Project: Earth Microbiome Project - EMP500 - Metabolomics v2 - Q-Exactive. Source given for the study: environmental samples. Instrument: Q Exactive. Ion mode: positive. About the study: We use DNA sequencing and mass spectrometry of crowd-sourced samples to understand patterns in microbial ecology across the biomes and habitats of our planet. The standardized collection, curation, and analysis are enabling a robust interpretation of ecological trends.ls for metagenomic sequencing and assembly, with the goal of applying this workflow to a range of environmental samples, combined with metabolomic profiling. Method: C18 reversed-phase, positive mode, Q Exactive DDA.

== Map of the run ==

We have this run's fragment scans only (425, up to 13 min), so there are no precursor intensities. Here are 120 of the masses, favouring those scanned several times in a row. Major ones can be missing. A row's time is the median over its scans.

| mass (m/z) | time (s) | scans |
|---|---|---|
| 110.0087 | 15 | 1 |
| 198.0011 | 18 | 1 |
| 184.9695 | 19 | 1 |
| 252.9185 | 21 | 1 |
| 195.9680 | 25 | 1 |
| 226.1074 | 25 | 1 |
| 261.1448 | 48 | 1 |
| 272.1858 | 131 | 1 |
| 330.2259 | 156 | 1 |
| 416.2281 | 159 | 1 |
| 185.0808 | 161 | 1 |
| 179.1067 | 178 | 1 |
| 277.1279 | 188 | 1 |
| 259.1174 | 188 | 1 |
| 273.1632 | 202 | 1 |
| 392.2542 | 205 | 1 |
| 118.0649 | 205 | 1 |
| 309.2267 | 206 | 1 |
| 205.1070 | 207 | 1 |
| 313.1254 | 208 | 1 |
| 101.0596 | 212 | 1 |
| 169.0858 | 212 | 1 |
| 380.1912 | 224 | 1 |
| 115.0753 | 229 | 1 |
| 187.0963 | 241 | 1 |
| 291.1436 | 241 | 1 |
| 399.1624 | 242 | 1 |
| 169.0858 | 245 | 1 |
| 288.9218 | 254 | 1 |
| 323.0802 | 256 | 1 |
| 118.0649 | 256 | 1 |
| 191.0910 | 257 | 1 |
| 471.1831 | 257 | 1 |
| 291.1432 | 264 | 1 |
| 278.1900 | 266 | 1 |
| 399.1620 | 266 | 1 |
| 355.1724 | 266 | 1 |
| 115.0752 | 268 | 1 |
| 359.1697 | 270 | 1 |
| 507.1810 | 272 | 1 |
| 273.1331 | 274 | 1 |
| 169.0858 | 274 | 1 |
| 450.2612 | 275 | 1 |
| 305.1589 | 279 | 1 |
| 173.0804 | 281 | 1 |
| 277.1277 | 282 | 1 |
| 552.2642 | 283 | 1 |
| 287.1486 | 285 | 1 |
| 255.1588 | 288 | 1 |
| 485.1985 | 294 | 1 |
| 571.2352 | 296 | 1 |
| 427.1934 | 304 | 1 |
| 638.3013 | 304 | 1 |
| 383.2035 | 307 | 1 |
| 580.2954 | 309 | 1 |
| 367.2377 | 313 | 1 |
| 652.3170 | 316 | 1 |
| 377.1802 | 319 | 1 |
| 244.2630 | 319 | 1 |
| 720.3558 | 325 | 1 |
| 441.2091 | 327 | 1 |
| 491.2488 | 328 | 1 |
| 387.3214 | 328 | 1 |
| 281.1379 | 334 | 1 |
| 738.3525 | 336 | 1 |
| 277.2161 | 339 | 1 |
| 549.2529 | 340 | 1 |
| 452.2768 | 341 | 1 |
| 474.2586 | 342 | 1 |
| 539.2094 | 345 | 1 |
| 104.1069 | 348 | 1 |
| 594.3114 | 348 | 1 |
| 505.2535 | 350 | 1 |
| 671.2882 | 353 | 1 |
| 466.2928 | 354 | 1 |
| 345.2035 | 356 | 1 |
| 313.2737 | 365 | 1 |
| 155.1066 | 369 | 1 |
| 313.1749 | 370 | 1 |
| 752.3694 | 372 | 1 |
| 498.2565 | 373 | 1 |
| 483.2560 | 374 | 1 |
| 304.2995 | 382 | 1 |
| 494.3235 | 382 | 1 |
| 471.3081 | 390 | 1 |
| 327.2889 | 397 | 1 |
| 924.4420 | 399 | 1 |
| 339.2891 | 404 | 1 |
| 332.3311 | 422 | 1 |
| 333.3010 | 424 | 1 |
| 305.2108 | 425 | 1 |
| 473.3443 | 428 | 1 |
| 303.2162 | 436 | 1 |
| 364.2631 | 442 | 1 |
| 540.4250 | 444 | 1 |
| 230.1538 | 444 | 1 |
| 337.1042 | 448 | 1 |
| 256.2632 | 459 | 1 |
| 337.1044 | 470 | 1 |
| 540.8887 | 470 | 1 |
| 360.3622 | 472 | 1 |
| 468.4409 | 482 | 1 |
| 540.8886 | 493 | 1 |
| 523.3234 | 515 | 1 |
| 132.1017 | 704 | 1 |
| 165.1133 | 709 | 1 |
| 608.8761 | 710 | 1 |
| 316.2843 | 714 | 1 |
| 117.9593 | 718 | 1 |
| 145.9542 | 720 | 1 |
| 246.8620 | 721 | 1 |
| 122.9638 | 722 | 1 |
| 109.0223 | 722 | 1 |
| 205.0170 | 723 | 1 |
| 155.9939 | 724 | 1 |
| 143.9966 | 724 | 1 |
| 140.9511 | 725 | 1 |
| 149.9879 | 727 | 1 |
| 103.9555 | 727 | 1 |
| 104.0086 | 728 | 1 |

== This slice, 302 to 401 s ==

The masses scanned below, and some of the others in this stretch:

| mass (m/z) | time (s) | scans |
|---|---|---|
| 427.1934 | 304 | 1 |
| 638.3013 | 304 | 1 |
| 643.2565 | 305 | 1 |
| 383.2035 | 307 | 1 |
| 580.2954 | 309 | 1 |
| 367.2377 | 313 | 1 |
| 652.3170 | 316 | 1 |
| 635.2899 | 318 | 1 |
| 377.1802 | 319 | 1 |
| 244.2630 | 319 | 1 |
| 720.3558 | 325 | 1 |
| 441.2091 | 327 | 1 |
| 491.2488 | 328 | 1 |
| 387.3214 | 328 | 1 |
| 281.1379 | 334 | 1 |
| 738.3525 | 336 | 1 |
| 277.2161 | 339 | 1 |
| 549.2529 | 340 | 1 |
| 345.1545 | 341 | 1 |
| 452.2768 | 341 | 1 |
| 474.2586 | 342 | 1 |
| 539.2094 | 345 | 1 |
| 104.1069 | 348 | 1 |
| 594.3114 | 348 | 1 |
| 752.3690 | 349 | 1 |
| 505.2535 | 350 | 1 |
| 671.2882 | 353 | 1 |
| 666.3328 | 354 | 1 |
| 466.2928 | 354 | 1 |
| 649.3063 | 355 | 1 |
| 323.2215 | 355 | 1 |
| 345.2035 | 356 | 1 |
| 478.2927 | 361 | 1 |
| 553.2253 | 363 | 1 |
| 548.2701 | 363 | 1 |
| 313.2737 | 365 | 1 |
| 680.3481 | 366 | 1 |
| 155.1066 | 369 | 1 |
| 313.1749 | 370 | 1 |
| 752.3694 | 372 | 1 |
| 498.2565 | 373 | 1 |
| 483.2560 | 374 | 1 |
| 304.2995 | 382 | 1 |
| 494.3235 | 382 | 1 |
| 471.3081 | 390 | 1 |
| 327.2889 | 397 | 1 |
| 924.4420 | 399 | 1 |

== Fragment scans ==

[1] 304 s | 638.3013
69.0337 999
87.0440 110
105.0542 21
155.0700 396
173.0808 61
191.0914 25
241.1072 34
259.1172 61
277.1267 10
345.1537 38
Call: Likely CC(O)CC(=O)OC(C)CC(=O)OC(C)CC(=O)OC(C)CC(=O)OC(C)CC(=O)OC(C)CC(=O)OC(C)CC(=O)O (C28H44O15, [M+NH4]+). Estimated probability 0.78.
Peak assignments: 69.0337 C4H5O+ | 87.0440 C4H7O2+ | 155.0700 C8H11O3+ | 173.0808 C8H13O4+ | 259.1172 C12H19O6+
Chance of each structure for C28H44O15 [M+NH4]+: CC(O)CC(=O)OC(C)CC(=O)OC(C)CC(=O)OC(C)CC(=O)OC(C)CC(=O)OC(C)CC(=O)OC(C)CC(=O)O: 0.78 | none of these: 0.22

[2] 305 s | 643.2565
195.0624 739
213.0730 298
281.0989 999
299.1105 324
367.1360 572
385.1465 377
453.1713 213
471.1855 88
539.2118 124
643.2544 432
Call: Comes out with scan 1, and the two masses fit one molecule, C28H44O15, as [M+NH4]+ there and [M+Na]+ here. Likely CC(O)CC(=O)OC(C)CC(=O)OC(C)CC(=O)OC(C)CC(=O)OC(C)CC(=O)OC(C)CC(=O)OC(C)CC(=O)O (C28H44O15, [M+Na]+). Estimated probability 0.79.
Peak assignments: 195.0624 C8H12NaO4+ | 213.0730 C8H14NaO5+ | 281.0989 C12H18NaO6+ | 299.1105 C12H20NaO7+ | 367.1360 C16H24NaO8+ | 385.1465 C16H26NaO9+ | 471.1855 C22H31O11+ | 539.2118 C26H35O12+ | 643.2544 C28H44NaO15+ (precursor)
Chance of each structure for C28H44O15 [M+Na]+: CC(O)CC(=O)OC(C)CC(=O)OC(C)CC(=O)OC(C)CC(=O)OC(C)CC(=O)OC(C)CC(=O)OC(C)CC(=O)O: 0.79 | none of these: 0.21

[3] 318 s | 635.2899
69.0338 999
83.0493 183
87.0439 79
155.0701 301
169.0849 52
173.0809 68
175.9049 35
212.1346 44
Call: Tentative composition C29H47O15+. Another ion of the same compound would help confirm this. Estimated probability 0.81.
Peak assignments: 69.0338 C4H5O+ | 83.0493 C5H7O+ | 87.0439 C4H7O2+ | 155.0701 C8H11O3+ | 169.0849 C9H13O3+ | 173.0809 C8H13O4+

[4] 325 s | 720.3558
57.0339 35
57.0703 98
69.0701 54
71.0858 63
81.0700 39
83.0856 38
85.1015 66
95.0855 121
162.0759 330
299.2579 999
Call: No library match. Tentative formulas, best first: C30H59NO16P+ 0.34; C35H55NNaO13+ 0.26. Low-mass fragments fit 162.0759 C6H12NO4+, 95.0855 C7H11+, 85.1015 C6H13+, 71.0858 C5H11+, 69.0701 C5H9+, 57.0703 C4H9+.

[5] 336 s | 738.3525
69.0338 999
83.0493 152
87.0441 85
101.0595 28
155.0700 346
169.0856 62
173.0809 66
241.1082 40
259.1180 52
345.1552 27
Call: Ion C33H56NO17+, likely [M+NH4]+ of C33H52O17; structure open. Estimated probability 0.78. Likely class: Carboxylic acids and derivatives.
Peak assignments: 69.0338 C4H5O+ | 83.0493 C5H7O+ | 87.0441 C4H7O2+ | 155.0700 C8H11O3+ | 169.0856 C9H13O3+ | 173.0809 C8H13O4+ | 259.1180 C12H19O6+
Chance of each structure for C33H52O17 [M+NH4]+: COC(=O)CC(C)OC(=O)CC(C)OC(=O)CC(C)OC(=O)CC(C)OC(=O)CC(C)OC(=O)CC(C)OC(=O)CC(C)OC(=O)CC(C)O (in silico): 0.20 | none of these: 0.80

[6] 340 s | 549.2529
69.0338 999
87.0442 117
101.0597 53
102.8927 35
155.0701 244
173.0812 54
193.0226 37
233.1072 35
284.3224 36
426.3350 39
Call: Ion C25H41O13+, likely [M+H]+ of C25H40O13; structure open. Estimated probability 0.73. Likely class: Carboxylic acids and derivatives.
Peak assignments: 69.0338 C4H5O+ | 87.0442 C4H7O2+ | 101.0597 C5H9O2+ | 155.0701 C8H11O3+ | 173.0812 C8H13O4+
Chance of each structure for C25H40O13 [M+H]+: COC(=O)CC(C)OC(=O)CC(C)OC(=O)CC(C)OC(=O)CC(C)OC(=O)CC(C)OC(=O)CC(C)O (in silico): 0.17 | none of these: 0.83

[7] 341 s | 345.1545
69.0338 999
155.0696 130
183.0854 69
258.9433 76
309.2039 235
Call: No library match. Tentative formulas, best first: C16H25O8+ 0.27. Low-mass fragments fit 69.0338 C4H5O+.

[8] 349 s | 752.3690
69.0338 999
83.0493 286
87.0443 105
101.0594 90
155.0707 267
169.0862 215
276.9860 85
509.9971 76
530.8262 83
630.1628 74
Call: Ion C34H58NO17+, likely [M+NH4]+ of C34H54O17; structure open. Estimated probability 0.86. Likely class: Carboxylic acids and derivatives.
Peak assignments: 69.0338 C4H5O+ | 83.0493 C5H7O+ | 87.0443 C4H7O2+ | 101.0594 C5H9O2+ | 155.0707 C8H11O3+ | 169.0862 C9H13O3+
Chance of each structure for C34H54O17 [M+NH4]+: CCOC(=O)CC(C)OC(=O)CC(C)OC(=O)CC(C)OC(=O)CC(C)OC(=O)CC(C)OC(=O)CC(C)OC(=O)CC(C)OC(=O)CC(C)O (in silico): 0.21 | none of these: 0.79

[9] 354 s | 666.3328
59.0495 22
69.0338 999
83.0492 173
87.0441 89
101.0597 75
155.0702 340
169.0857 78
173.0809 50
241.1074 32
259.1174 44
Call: Ion C30H52NO15+, likely [M+NH4]+ of C30H48O15; structure open. Estimated probability 0.99. Likely class: Carboxylic acids and derivatives.
Peak assignments: 69.0338 C4H5O+ | 83.0492 C5H7O+ | 87.0441 C4H7O2+ | 101.0597 C5H9O2+ | 155.0702 C8H11O3+ | 169.0857 C9H13O3+ | 173.0809 C8H13O4+ | 259.1174 C12H19O6+

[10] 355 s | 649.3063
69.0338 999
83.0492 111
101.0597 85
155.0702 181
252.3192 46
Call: Comes out with scan 9, and together they fit one molecule, C30H48O15, as [M+NH4]+ there and [M+H]+ here. That would make the ion C30H49O15+.
Peak assignments: 69.0338 C4H5O+ | 83.0492 C5H7O+ | 101.0597 C5H9O2+ | 155.0702 C8H11O3+

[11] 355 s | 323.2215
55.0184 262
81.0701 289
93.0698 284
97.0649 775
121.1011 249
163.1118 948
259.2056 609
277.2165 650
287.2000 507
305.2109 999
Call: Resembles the [M+H-2H2O]+ spectrum of bempedoic acid (CC(C)(CCCCCC(O)CCCCCC(C)(C)C(=O)O)C(=O)O, m/z 309.2424); the precursor differs by +O -H2. Ion formula C19H31O4+. Treat the relationship as a lead only.
Peak assignments: 81.0701 C6H9+ | 93.0698 C7H9+ | 97.0649 C6H9O+ | 121.1011 C9H13+ | 163.1118 C11H15O+ | 259.2056 C18H27O+ | 277.2165 C18H29O2+ | 287.2000 C19H27O2+ | 305.2109 C19H29O3+

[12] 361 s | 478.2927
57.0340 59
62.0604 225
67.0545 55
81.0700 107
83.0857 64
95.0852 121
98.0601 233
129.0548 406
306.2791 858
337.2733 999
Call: Level 3: LPE 18:2 | C23H44NO7P | [M+H]+.
Peak assignments: 57.0340 C3H5O+ | 62.0604 C2H8NO+ | 67.0545 C5H7+ | 81.0700 C6H9+ | 83.0857 C6H11+ | 95.0852 C7H11+ | 98.0601 C5H8NO+ | 129.0548 C6H9O3+ | 306.2791 C20H36NO+ | 337.2733 C21H37O3+

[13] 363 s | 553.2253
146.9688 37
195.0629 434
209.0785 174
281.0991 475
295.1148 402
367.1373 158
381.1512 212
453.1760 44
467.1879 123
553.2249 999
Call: Ion C25H38NaO12+, likely [M+Na]+ of C25H38O12; structure open. Estimated probability 0.98.
Peak assignments: 195.0629 C8H12NaO4+ | 209.0785 C9H14NaO4+ | 281.0991 C12H18NaO6+ | 295.1148 C13H20NaO6+ | 367.1373 C16H24NaO8+ | 381.1512 C17H26NaO8+ | 453.1760 C22H29O10+ | 467.1879 C21H32NaO10+ | 553.2249 C25H38NaO12+ (precursor)
Chance of each structure for C25H38O12 [M+Na]+: CC1CCC(=O)OC(C)CC(=O)OC(C)CC(=O)OC(C)CC(=O)OC(C)CC(=O)OC(C)CC(=O)O1 (in silico): 0.12 | CCC1CC(=O)OC(C)CC(=O)OC(C)CC(=O)OC(C)CC(=O)OC(C)CC(=O)OC(C)CC(=O)O1 (in silico): 0.07 | none of these: 0.81

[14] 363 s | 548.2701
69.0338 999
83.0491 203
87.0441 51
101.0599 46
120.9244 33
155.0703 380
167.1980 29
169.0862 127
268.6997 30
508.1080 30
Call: Appears at about the same time as scan 13, and together they fit one molecule, C25H38O12, as [M+Na]+ there and [M+NH4]+ here. The ion is then C25H42NO12+.
Peak assignments: 69.0338 C4H5O+ | 83.0491 C5H7O+ | 87.0441 C4H7O2+ | 101.0599 C5H9O2+ | 155.0703 C8H11O3+ | 169.0862 C9H13O3+

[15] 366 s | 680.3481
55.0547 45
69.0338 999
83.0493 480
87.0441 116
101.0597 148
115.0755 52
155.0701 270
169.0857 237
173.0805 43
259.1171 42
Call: Ion C31H54NO15+, likely [M+NH4]+ of C31H50O15; structure open. Estimated probability 0.98.
Peak assignments: 55.0547 C4H7+ | 69.0338 C4H5O+ | 83.0493 C5H7O+ | 87.0441 C4H7O2+ | 101.0597 C5H9O2+ | 115.0755 C6H11O2+ | 155.0701 C8H11O3+ | 169.0857 C9H13O3+ | 173.0805 C8H13O4+ | 259.1171 C12H19O6+

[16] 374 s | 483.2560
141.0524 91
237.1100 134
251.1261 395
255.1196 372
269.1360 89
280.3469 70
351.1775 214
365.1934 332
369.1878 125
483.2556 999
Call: Ion C23H40NaO9+, likely [M+Na]+ of C23H40O9; structure open. Estimated probability 0.99.
Peak assignments: 141.0524 C5H10NaO3+ | 237.1100 C11H18NaO4+ | 251.1261 C12H20NaO4+ | 255.1196 C11H20NaO5+ | 269.1360 C12H22NaO5+ | 351.1775 C17H28NaO6+ | 365.1934 C18H30NaO6+ | 369.1878 C17H30NaO7+ | 483.2556 C23H40NaO9+ (precursor)

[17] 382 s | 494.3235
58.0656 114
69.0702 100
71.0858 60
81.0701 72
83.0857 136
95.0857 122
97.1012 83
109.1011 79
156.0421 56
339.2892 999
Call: Ion C24H49NO7P+, likely [M+H]+ of C24H48NO7P; structure open. Estimated probability 0.95.
Peak assignments: 58.0656 C3H8N+ | 69.0702 C5H9+ | 71.0858 C5H11+ | 81.0701 C6H9+ | 83.0857 C6H11+ | 95.0857 C7H11+ | 97.1012 C7H13+ | 109.1011 C8H13+ | 156.0421 C3H11NO4P+ | 339.2892 C21H39O3+
Chance of each structure for C24H48NO7P [M+H]+: CCCCCCCCC=CCCCCCCCC(=O)OCC(O)COP(=O)(O)OCCNC (in silico): 0.12 | none of these: 0.88

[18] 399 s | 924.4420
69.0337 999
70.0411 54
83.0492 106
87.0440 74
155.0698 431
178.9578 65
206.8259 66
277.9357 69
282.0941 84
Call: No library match. No confident formula. Low-mass fragments fit 155.0698 C8H11O3+, 87.0440 C4H7O2+, 83.0492 C5H7O+, 69.0337 C4H5O+.

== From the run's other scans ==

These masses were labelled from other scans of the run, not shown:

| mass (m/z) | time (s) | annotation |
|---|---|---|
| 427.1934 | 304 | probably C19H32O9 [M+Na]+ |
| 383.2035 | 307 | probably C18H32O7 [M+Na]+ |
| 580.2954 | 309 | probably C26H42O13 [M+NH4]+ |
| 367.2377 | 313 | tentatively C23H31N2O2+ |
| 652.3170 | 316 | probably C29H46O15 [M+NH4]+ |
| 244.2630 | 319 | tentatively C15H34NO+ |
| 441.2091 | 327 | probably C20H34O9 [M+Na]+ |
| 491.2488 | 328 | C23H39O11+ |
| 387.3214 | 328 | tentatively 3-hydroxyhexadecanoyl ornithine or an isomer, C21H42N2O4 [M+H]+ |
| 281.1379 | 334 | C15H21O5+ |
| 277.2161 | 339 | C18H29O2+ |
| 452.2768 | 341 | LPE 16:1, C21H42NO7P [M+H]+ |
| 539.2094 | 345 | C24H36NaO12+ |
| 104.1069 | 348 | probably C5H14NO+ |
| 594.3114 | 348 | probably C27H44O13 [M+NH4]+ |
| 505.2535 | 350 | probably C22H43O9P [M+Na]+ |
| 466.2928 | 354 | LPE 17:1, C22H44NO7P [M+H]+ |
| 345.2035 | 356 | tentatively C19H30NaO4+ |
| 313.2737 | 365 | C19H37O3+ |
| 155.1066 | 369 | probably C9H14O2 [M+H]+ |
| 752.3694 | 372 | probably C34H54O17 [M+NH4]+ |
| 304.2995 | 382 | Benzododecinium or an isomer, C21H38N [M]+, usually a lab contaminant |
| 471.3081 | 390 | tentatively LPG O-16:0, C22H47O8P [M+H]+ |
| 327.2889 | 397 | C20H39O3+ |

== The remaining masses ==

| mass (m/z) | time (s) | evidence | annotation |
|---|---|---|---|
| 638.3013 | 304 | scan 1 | likely CC(O)CC(=O)OC(C)CC(=O)OC(C)CC(=O)OC(C)CC(=O)OC(C)CC(=O)OC(C)CC(=O)OC(C)CC(=O)O, C28H44O15 [M+NH4]+, usually a lab contaminant |
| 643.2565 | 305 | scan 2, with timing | probably [M+Na]+ of the molecule that gives 638.3013 (C28H44O15), usually a lab contaminant |
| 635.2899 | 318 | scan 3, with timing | probably [M+H]+ of the molecule that gives 652.3170 (C29H46O15) |
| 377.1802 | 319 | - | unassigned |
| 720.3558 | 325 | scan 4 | unassigned |
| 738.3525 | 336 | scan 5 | probably C33H52O17 [M+NH4]+ |
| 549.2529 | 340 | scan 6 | probably C25H40O13 [M+H]+ |
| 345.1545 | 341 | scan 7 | unassigned |
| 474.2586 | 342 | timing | probably [M+Na]+ of the molecule that gives 452.2768 (LPE 16:1) |
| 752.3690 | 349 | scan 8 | probably C34H54O17 [M+NH4]+ |
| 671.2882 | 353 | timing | probably [M+Na]+ of the molecule that gives 666.3328 (C30H48O15) |
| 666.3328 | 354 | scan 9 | probably C30H48O15 [M+NH4]+ |
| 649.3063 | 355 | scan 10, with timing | probably [M+H]+ of the molecule that gives 666.3328 (C30H48O15) |
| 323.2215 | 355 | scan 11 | C19H31O4+ |
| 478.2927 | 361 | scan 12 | LPE 18:2, C23H44NO7P [M+H]+ |
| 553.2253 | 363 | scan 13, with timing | probably [M+Na]+ of the molecule that gives 548.2701 (C25H38O12) |
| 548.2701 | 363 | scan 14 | probably C25H38O12 [M+NH4]+ |
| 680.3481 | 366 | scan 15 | probably C31H50O15 [M+NH4]+ |
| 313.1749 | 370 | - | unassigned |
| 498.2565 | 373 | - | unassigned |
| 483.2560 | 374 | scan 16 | probably C23H40O9 [M+Na]+ |
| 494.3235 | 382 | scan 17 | probably C24H48NO7P [M+H]+ |
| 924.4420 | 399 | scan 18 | unassigned |

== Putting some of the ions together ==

- At 304 s, 2 masses probably come from one molecule, likely CC(O)CC(=O)OC(C)CC(=O)OC(C)CC(=O)OC(C)CC(=O)OC(C)CC(=O)OC(C)CC(=O)OC(C)CC(=O)O (C28H44O15), usually a lab contaminant: 638.3013 [M+NH4]+ and 643.2565 [M+Na]+.
- At 316 s, 2 masses probably come from one molecule, C29H46O15: 652.3170 [M+NH4]+ and 635.2899 [M+H]+.
- At 341 s, 2 masses probably come from one molecule, LPE 16:1 (C21H42NO7P): 452.2768 [M+H]+ and 474.2586 [M+Na]+.
- At 354 s, 3 masses probably come from one molecule, C30H48O15: 666.3328 [M+NH4]+, 649.3063 [M+H]+ and 671.2882 [M+Na]+.
- At 363 s, 2 masses probably come from one molecule, C25H38O12: 548.2701 [M+NH4]+ and 553.2253 [M+Na]+.